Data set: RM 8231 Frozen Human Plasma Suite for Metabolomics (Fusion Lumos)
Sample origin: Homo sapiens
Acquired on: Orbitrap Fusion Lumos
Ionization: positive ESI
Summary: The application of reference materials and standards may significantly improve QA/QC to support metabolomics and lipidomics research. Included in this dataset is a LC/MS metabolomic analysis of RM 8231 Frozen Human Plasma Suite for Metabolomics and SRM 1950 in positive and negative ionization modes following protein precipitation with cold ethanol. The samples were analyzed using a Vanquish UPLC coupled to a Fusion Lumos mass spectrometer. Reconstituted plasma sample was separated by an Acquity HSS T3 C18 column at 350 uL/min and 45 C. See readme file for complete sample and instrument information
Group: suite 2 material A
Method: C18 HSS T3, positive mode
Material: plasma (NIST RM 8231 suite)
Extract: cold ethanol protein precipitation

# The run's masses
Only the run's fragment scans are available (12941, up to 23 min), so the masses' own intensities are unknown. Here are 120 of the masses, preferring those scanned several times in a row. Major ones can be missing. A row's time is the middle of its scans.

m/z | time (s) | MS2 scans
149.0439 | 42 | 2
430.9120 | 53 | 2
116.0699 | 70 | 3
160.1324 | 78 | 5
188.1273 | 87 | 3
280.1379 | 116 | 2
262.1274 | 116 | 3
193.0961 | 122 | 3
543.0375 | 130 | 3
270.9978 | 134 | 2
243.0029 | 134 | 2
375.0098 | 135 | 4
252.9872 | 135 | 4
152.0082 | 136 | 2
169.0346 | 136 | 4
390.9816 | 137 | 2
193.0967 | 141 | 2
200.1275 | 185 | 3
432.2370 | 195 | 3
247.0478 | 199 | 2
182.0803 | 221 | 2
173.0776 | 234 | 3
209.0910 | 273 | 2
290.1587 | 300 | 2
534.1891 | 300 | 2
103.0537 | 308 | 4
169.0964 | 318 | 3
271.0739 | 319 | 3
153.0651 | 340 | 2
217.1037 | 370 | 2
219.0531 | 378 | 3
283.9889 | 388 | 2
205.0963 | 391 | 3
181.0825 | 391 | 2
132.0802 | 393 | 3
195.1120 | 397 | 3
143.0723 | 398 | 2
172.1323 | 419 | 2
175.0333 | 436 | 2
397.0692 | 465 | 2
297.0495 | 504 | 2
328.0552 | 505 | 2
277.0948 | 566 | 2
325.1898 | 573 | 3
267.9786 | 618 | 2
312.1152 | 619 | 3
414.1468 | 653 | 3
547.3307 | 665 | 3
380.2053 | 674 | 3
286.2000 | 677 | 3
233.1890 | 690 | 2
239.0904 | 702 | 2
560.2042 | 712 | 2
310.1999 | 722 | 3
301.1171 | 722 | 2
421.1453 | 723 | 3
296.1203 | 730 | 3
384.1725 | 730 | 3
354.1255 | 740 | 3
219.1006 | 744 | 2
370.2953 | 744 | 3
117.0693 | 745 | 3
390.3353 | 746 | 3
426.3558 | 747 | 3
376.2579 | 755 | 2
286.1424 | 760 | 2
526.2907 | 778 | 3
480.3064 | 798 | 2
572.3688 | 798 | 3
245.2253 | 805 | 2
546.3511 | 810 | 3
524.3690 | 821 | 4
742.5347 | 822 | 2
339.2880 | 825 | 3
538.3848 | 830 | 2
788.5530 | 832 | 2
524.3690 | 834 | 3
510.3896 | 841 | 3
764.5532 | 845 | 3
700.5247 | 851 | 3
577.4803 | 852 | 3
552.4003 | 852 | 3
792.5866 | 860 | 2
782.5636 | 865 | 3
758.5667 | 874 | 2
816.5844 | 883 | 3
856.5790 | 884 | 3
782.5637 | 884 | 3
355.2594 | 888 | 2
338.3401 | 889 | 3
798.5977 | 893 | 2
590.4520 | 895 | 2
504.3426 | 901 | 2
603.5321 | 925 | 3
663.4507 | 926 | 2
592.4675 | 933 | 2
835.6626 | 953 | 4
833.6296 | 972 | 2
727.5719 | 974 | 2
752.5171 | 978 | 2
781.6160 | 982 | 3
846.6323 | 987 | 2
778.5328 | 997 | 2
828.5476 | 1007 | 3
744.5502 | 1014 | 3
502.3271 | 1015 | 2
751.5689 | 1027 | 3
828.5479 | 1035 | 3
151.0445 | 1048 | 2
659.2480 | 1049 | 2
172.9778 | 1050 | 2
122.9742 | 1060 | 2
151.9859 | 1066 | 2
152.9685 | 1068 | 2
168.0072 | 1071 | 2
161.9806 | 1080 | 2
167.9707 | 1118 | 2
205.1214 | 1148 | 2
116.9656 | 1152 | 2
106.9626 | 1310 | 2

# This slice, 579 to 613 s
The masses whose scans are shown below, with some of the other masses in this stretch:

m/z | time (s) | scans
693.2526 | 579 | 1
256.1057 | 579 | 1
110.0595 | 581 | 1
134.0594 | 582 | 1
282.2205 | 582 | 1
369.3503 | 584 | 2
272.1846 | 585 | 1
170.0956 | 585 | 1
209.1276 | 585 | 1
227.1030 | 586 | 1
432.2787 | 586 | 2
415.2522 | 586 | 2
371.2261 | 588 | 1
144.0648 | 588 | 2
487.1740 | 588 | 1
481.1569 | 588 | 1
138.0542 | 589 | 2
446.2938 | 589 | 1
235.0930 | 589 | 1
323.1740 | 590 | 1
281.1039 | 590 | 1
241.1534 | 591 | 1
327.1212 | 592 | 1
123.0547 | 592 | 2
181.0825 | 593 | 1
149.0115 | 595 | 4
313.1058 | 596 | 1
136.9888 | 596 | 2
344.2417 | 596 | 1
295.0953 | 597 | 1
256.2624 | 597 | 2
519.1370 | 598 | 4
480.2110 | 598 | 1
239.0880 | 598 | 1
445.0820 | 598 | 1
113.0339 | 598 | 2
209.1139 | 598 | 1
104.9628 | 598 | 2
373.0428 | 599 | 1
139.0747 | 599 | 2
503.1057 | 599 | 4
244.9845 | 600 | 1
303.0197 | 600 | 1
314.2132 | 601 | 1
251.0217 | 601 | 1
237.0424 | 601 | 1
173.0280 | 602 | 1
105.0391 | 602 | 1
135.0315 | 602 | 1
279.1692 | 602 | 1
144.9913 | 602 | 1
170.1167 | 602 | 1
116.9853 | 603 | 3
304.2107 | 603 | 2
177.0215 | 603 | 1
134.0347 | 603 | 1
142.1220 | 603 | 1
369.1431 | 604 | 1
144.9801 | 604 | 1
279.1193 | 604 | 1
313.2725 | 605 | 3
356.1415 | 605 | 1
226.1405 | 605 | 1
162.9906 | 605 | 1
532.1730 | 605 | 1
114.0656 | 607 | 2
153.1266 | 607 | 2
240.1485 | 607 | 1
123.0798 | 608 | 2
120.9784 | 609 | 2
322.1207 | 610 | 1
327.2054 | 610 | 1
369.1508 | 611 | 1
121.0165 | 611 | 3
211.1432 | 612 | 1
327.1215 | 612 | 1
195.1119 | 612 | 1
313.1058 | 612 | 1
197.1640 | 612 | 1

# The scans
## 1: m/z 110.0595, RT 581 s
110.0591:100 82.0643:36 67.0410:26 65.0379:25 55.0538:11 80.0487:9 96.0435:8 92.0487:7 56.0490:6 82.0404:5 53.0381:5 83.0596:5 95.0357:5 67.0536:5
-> Ion formula C6H8NO+; adduct and structure open. Confidence 1.00.
Fragment ions: m/z 110.0591 C6H8NO+ (precursor); m/z 96.0435 C5H6NO+ (CH2 lost); m/z 95.0357 C5H5NO+•; m/z 92.0487 C6H6N+ (H2O lost); m/z 82.0643 C5H8N+ (CO lost); m/z 80.0487 C5H6N+ (CH2O lost); m/z 67.0536 C5H7+ (HNCO lost); m/z 65.0379 C5H5+ (CH3NO lost); m/z 56.0490 C3H6N+ (C3H2O lost); m/z 55.0538 C4H7+ (C2HNO lost); m/z 53.0381 C4H5+ (C2H3NO lost)

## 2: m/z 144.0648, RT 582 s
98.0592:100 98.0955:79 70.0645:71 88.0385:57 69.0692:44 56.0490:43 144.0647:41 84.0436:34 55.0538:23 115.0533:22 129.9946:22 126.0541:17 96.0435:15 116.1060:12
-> Ion formula C6H10NO3+; adduct and structure open. Confidence 0.98.
Fragment ions: m/z 144.0647 C6H10NO3+ (precursor); m/z 126.0541 C6H8NO2+ (H2O lost); m/z 98.0592 C5H8NO+ (CH2O2 lost); m/z 96.0435 C5H6NO+ (CH4O2 lost); m/z 88.0385 C3H6NO2+ (C3H4O lost); m/z 84.0436 C4H6NO+ (C2H4O2 lost); m/z 70.0645 C4H8N+ (C2H2O3 lost); m/z 69.0692 C5H9+ (CHNO3 lost); m/z 56.0490 C3H6N+ (C3H4O3 lost); m/z 55.0538 C4H7+ (C2H3NO3 lost)

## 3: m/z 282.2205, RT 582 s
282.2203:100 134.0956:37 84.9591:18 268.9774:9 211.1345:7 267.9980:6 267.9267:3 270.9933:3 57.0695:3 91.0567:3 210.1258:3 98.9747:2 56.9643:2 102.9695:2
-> Ion formula C20H28N+; adduct and structure open. Confidence 0.98. Likely class: Benzene and substituted derivatives.
Fragment ions: m/z 282.2203 C20H28N+ (precursor); m/z 211.1345 C15H17N+•; m/z 210.1258 C15H16N+ (C5H12 lost); m/z 134.0956 C9H12N+ (C11H16 lost); m/z 57.0695 C4H9+
Candidates for C20H27N [M+H]+, with the chance of each: 0.15 N-phenyl-4-(2,4,4-trimethylpentan-2-yl)aniline, CC(C)(C)CC(C)(C)c1ccc(Nc2ccccc2)cc1; 0.04 DBDPA, CC(C)(C)c1ccc(Nc2ccc(C(C)(C)C)cc2)cc1; 0.81 not listed

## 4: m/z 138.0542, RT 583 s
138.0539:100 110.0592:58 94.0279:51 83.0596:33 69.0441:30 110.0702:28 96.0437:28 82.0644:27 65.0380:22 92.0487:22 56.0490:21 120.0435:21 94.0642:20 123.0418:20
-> Ion formula C7H8NO2+; adduct and structure open. Confidence 0.99.
Fragment ions: m/z 138.0539 C7H8NO2+ (precursor); m/z 120.0435 C7H6NO+ (H2O lost); m/z 110.0592 C6H8NO+ (CO lost); m/z 96.0437 C5H6NO+ (C2H2O lost); m/z 94.0642 C6H8N+ (CO2 lost); m/z 94.0279 C5H4NO+ (C2H4O lost); m/z 92.0487 C6H6N+ (CH2O2 lost); m/z 82.0644 C5H8N+ (C2O2 lost); m/z 65.0380 C5H5+ (C2H3NO2 lost); m/z 56.0490 C3H6N+ (C4H2O2 lost)

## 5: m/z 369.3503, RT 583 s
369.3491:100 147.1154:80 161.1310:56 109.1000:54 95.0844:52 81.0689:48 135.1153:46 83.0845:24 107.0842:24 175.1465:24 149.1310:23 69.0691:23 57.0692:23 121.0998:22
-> Ion formula C27H45+; adduct and structure open. Confidence 1.00. Likely class: Steroids and steroid derivatives.
Fragment ions: m/z 369.3491 C27H45+ (precursor); m/z 175.1465 C13H19+ (C14H26 lost); m/z 161.1310 C12H17+; m/z 149.1310 C11H17+; m/z 147.1154 C11H15+; m/z 135.1153 C10H15+; m/z 121.0998 C9H13+; m/z 109.1000 C8H13+; m/z 107.0842 C8H11+; m/z 95.0844 C7H11+; m/z 83.0845 C6H11+; m/z 81.0689 C6H9+; m/z 69.0691 C5H9+; m/z 57.0692 C4H9+

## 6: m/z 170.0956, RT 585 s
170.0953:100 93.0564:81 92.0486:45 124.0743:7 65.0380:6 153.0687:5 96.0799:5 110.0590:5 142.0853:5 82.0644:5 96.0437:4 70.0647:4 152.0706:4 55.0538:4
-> Ion formula C12H12N+; adduct and structure open. Confidence 1.00. Likely class: Benzene and substituted derivatives.
Fragment ions: m/z 170.0953 C12H12N+ (precursor); m/z 153.0687 C12H9+ (NH3 lost); m/z 93.0564 C6H7N+•; m/z 92.0486 C6H6N+ (C6H6 lost); m/z 82.0644 C5H8N+ (C7H4 lost); m/z 70.0647 C4H8N+ (C8H4 lost); m/z 65.0380 C5H5+ (C7H7N lost); m/z 55.0538 C4H7+ (C8H5N lost)

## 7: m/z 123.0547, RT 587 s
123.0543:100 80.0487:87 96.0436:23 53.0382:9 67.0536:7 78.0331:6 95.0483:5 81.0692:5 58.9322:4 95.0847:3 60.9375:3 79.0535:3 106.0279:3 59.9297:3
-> C6H6N2O, [M+H]+: Nicotinamide or an isomer (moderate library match). NC(=O)c1cccnc1.
Fragment ions: m/z 123.0543 C6H7N2O+ (precursor); m/z 106.0279 C6H4NO+ (NH3 lost); m/z 96.0436 C5H6NO+ (HCN lost); m/z 80.0487 C5H6N+ (HNCO lost); m/z 78.0331 C5H4N+ (CH3NO lost); m/z 53.0382 C4H5+ (C2H2N2O lost)

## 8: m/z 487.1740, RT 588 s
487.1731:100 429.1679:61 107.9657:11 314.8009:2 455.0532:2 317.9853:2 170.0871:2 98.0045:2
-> Candidate ion formulas, none certain: C24H32NaO7S+ 0.18. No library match.

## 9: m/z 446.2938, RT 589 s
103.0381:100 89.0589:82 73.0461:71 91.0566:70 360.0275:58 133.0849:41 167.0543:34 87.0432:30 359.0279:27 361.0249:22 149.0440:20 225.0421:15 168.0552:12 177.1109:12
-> C19H44NO10+; most likely C19H40O10 as [M+NH4]+. No structure assigned. Confidence 0.92.
Fragment ions: m/z 177.1109 C8H17O4+; m/z 167.0543 C5H11O6+; m/z 149.0440 C5H9O5+; m/z 133.0849 C6H13O3+; m/z 103.0381 C4H7O3+; m/z 89.0589 C4H9O2+; m/z 87.0432 C4H7O2+

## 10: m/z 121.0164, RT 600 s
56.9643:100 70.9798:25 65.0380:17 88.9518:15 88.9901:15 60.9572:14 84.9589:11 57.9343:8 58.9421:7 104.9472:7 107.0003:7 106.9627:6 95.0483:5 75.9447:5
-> Probably not a sample metabolite as such: calcium adduct ion, CaC2H9O3+. Confidence 0.84.

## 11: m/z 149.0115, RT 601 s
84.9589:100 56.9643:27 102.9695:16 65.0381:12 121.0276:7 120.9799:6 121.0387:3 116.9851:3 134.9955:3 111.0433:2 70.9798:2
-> Neutral losses: C2H6O to 102.9695. No formula scored well. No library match.

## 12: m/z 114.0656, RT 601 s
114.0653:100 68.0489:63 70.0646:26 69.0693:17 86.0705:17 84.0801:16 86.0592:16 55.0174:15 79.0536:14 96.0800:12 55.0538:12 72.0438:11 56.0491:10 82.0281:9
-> C4H8N3O+; most likely C4H7N3O as [M+H]+. No structure assigned.

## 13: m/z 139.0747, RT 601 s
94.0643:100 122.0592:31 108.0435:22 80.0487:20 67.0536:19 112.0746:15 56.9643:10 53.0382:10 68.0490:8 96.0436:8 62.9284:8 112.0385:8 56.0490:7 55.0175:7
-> Best ion formula, uncertain: C8H11O2+. The call may need more than this one scan. Much of the strong signal is not assigned to this ion.

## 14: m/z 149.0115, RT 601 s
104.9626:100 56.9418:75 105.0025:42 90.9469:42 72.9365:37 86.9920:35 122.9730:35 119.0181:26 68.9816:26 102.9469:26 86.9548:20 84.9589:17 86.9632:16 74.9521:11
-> Probably not a sample metabolite as such: iron adduct ion, FeCH9N4O+. Confidence 0.97.

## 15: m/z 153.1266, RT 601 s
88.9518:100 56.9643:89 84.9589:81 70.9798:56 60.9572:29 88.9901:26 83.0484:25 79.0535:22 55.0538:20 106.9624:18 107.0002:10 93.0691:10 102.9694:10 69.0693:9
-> C10H17O+; most likely C10H16O as [M+H]+. No structure assigned. Much of the strong signal is not assigned to this ion.

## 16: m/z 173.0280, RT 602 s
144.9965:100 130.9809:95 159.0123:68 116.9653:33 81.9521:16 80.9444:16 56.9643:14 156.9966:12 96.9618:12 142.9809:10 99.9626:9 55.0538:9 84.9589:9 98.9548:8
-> Reads as inorganic or metal-containing ion. A better scan would help confirm this. Confidence 0.78.

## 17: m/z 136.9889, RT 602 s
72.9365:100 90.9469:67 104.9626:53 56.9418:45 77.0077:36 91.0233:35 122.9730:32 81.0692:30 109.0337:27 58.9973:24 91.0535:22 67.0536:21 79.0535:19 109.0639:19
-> Probably not a sample metabolite as such: iron adduct ion, FeC2H9O3+. Confidence 0.97.

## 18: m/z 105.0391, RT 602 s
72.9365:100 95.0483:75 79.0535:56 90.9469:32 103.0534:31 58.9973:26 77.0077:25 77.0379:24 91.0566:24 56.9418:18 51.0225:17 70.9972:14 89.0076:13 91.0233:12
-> Neutral losses: C2H4 to 77.0077, C2H6O to 58.9973. No formula scored well. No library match.

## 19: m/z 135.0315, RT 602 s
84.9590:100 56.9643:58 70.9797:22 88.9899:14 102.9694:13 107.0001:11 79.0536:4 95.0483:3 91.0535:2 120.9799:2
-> Neutral losses: C2H4 to 107.0001, C2H6O to 88.9899. No formula scored well. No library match.

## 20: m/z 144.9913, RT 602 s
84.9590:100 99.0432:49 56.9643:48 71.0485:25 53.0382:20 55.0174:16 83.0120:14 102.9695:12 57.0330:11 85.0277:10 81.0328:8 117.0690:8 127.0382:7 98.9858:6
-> Fragments with one fitting formula: 83.0120 C4H3O2+. No formula scored well. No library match.

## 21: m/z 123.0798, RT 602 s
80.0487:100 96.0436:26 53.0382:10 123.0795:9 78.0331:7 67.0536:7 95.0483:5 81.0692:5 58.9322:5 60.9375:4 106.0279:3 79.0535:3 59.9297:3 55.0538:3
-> Best ion formula, uncertain: C8H11O+. Another ion of the same compound would help confirm this. Much of the strong signal is not assigned to this ion.

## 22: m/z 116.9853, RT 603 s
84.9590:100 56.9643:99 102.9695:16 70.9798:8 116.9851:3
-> Reads as inorganic or metal-containing ion. Confidence 0.80.

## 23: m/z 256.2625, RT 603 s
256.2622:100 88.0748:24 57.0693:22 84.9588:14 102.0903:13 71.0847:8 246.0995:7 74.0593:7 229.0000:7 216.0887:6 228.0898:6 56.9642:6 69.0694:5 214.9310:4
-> Likely Palmitamide, CCCCCCCCCCCCCCCC(N)=O or a close isomer (C16H33NO, [M+H]+). Confidence 0.74. Likely class: Fatty Acyls.
Fragment ions: m/z 256.2622 C16H34NO+ (precursor); m/z 102.0903 C5H12NO+ (C11H22 lost); m/z 88.0748 C4H10NO+ (C12H24 lost); m/z 74.0593 C3H8NO+ (C13H26 lost); m/z 71.0847 C5H11+ (C11H23NO lost); m/z 69.0694 C5H9+ (C11H25NO lost); m/z 57.0693 C4H9+ (C12H25NO lost)
Candidates for C16H33NO [M+H]+, with the chance of each: 0.43 Palmitamide, CCCCCCCCCCCCCCCC(N)=O; 0.57 not listed

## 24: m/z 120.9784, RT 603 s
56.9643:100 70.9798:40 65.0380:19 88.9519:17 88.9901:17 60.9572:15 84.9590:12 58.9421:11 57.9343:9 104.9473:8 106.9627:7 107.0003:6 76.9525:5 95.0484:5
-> Reads as inorganic or metal-containing ion. A better scan would help confirm this. Confidence 0.78.

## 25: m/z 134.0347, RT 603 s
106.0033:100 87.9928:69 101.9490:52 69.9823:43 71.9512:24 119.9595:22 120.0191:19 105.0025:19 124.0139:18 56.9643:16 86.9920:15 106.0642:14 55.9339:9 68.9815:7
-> Neutral losses: C2H4 to 106.0033, C2H6O to 87.9928. No formula scored well. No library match.

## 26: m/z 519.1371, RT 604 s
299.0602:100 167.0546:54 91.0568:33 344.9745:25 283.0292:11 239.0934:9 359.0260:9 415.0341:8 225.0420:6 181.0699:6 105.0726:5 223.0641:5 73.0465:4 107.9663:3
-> Reads as siloxane background ion. Confidence 0.95.

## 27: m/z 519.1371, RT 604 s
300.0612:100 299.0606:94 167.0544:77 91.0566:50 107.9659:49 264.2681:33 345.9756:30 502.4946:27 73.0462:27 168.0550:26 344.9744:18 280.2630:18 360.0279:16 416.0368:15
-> Reads as siloxane background ion. A better scan would help confirm this. Confidence 0.93.

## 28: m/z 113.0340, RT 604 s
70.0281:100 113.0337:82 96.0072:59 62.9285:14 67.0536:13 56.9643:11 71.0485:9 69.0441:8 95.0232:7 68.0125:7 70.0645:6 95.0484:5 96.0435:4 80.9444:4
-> Tentatively Uracil, O=c1cc[nH]c(=O)[nH]1 (C4H4N2O2, [M+H]+). Confidence 0.60. Likely class: Diazines.
Fragment ions: m/z 113.0337 C4H5N2O2+ (precursor); m/z 96.0072 C4H2NO2+ (NH3 lost); m/z 95.0232 C4H3N2O+ (H2O lost); m/z 70.0281 C3H4NO+ (HNCO lost); m/z 69.0441 C3H5N2+ (CO2 lost); m/z 68.0125 C3H2NO+ (CH3NO lost)
Candidates for C4H4N2O2 [M+H]+, with the chance of each: 0.60 Uracil, O=c1cc[nH]c(=O)[nH]1; 0.40 not listed

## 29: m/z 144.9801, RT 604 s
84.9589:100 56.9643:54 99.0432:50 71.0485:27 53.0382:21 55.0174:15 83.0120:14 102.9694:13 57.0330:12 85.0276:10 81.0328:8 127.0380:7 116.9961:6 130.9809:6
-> Neutral losses: C2H2O to 102.9694, C2H4O2 to 84.9589. Fragments with one fitting formula: 83.0120 C4H3O2+. No formula scored well. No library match.

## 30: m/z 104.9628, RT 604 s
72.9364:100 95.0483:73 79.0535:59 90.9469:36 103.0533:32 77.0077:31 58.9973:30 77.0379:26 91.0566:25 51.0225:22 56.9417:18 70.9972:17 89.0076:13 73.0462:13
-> Neutral losses: CH4O to 72.9364. No formula scored well. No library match.

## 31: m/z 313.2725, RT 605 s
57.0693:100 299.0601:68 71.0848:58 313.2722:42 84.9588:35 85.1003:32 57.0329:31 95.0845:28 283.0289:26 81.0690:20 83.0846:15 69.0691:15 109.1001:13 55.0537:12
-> A weak lead: MG 16:0, C19H38O4, [M+H-H2O]+. Confidence 0.63.
Fragment ions: m/z 313.2722 C19H37O3+ (precursor); m/z 109.1001 C8H13+; m/z 95.0845 C7H11+; m/z 85.1003 C6H13+; m/z 83.0846 C6H11+; m/z 81.0690 C6H9+; m/z 71.0848 C5H11+; m/z 69.0691 C5H9+; m/z 57.0693 C4H9+; m/z 57.0329 C3H5O+; m/z 55.0537 C4H7+

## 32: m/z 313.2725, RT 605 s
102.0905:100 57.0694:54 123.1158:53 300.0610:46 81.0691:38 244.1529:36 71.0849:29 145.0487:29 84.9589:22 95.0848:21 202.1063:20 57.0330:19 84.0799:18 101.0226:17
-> Fragments with one fitting formula: 123.1158 C9H15+, 102.0905 C5H12NO+, 101.0226 C4H5O3+, 95.0848 C7H11+, 84.0799 C5H10N+, 81.0691 C6H9+, 71.0849 C5H11+, 57.0694 C4H9+, 57.0330 C3H5O+. Often a marker: 84.0799 (lysine or pipecolate immonium); isomers are possible. No formula scored well. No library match.

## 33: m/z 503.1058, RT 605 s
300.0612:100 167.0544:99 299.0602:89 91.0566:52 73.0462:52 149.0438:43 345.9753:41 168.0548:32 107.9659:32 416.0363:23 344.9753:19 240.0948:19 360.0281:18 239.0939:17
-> Reads as siloxane background ion. Confidence 0.95.

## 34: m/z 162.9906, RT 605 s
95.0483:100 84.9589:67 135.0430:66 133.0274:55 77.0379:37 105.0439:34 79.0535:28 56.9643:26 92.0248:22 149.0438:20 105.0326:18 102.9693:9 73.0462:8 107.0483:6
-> Probably not a sample metabolite as such: calcium adduct ion, CaC3H7O5+. Confidence 0.51.

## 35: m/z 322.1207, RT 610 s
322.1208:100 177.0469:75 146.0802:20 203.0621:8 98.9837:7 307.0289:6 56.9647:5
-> C15H20N3O3S+; most likely C15H19N3O3S as [M+H]+. No structure assigned. Confidence 0.97. Likely class: Diazinanes.
Fragment ions: m/z 322.1208 C15H20N3O3S+ (precursor); m/z 203.0621 C11H11N2S+ (C4H9NO3 lost); m/z 177.0469 C9H9N2S+ (C6H11NO3 lost); m/z 146.0802 C6H12NO3+ (C9H8N2S lost)
Candidates for C15H19N3O3S [M+H]+, with the chance of each: 0.23 O=C(O)COCCN1CCN(c2nsc3ccccc23)CC1 (in silico); 0.77 not listed

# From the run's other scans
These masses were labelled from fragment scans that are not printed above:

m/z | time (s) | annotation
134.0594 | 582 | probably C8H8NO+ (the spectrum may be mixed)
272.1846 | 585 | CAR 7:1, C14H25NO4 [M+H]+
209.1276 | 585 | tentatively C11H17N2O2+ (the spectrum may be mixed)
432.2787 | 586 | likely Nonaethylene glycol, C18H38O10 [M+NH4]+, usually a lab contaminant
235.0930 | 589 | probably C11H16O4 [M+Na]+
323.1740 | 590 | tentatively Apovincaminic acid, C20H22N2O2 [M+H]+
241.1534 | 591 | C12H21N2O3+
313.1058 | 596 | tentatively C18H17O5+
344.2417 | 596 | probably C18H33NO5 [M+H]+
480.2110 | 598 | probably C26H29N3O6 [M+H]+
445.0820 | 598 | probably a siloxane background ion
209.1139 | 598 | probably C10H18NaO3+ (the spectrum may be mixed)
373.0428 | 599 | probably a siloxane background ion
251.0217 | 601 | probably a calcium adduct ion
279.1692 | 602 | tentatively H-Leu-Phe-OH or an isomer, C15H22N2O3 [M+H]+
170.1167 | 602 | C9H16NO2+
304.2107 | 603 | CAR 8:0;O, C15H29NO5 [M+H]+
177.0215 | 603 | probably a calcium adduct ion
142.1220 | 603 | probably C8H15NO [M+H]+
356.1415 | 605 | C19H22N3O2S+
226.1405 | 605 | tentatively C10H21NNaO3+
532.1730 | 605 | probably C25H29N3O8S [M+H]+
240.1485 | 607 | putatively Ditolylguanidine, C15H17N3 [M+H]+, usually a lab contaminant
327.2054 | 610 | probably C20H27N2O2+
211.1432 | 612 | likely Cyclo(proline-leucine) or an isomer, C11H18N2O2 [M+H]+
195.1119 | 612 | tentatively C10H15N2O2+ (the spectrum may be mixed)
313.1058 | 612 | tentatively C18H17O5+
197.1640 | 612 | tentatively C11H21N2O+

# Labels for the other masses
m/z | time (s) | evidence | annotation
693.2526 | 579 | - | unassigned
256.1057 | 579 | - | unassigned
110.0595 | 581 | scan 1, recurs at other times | C6H8NO+ (perhaps background, or a peak's tail)
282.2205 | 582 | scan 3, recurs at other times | C20H28N+ (perhaps background, or a peak's tail)
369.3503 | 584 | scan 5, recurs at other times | C27H45+ (perhaps background, or a peak's tail)
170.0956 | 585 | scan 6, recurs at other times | C12H12N+ (perhaps background, or a peak's tail)
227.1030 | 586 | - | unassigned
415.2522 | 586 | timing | probably [M+H]+ of the molecule that gives 432.2787 (likely Nonaethylene glycol), usually a lab contaminant
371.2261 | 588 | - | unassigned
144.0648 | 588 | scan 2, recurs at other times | C6H10NO3+ (perhaps background, or a peak's tail)
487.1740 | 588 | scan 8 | unassigned
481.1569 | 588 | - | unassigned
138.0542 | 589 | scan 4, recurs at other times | C7H8NO2+ (perhaps background, or a peak's tail)
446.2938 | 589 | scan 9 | probably C19H40O10 [M+NH4]+
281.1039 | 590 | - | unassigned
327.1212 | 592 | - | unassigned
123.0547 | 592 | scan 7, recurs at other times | tentatively Nicotinamide or an isomer, C6H6N2O [M+H]+ (perhaps background, or a peak's tail)
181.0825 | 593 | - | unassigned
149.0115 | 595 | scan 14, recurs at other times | probably an iron adduct ion (perhaps background, or a peak's tail)
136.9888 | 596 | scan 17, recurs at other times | probably an iron adduct ion (perhaps background, or a peak's tail)
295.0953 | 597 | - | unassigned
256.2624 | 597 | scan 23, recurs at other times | likely Palmitamide or an isomer, C16H33NO [M+H]+, usually a lab contaminant (perhaps background, or a peak's tail)
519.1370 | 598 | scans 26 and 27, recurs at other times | probably a siloxane background ion (perhaps background, or a peak's tail)
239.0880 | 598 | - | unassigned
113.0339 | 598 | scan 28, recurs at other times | tentatively Uracil, C4H4N2O2 [M+H]+ (perhaps background, or a peak's tail)
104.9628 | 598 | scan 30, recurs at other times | unassigned (perhaps background, or a peak's tail)
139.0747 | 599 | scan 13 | tentatively C8H11O2+ (the spectrum may be mixed)
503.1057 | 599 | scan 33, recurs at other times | probably a siloxane background ion (perhaps background, or a peak's tail)
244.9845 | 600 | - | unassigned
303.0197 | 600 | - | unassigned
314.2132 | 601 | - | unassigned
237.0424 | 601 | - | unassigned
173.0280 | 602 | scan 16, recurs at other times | probably an inorganic or metal-containing ion (perhaps background, or a peak's tail)
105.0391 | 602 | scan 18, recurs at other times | unassigned (perhaps background, or a peak's tail)
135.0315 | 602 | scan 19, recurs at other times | unassigned (perhaps background, or a peak's tail)
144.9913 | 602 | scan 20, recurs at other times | unassigned (perhaps background, or a peak's tail)
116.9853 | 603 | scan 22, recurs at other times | probably an inorganic or metal-containing ion (perhaps background, or a peak's tail)
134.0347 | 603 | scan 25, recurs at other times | unassigned (perhaps background, or a peak's tail)
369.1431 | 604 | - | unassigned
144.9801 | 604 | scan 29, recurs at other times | unassigned (perhaps background, or a peak's tail)
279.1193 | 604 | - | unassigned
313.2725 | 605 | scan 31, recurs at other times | tentatively MG 16:0, C19H38O4 [M+H-H2O]+ (perhaps background, or a peak's tail)
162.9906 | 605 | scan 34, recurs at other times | probably a calcium adduct ion (perhaps background, or a peak's tail)
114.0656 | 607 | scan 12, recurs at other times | probably C4H7N3O [M+H]+ (perhaps background, or a peak's tail)
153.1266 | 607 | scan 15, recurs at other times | probably C10H16O [M+H]+ (the spectrum may be mixed) (perhaps background, or a peak's tail)
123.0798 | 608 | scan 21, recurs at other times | tentatively C8H11O+ (the spectrum may be mixed) (perhaps background, or a peak's tail)
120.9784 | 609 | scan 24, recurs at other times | probably an inorganic or metal-containing ion (perhaps background, or a peak's tail)
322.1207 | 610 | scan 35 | probably C15H19N3O3S [M+H]+
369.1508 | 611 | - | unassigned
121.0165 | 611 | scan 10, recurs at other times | probably a calcium adduct ion (perhaps background, or a peak's tail)
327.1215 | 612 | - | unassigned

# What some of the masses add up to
- At 586 s, 2 masses probably come from one molecule, likely Nonaethylene glycol (C18H38O10), usually a lab contaminant: 432.2787 [M+NH4]+ and 415.2522 [M+H]+.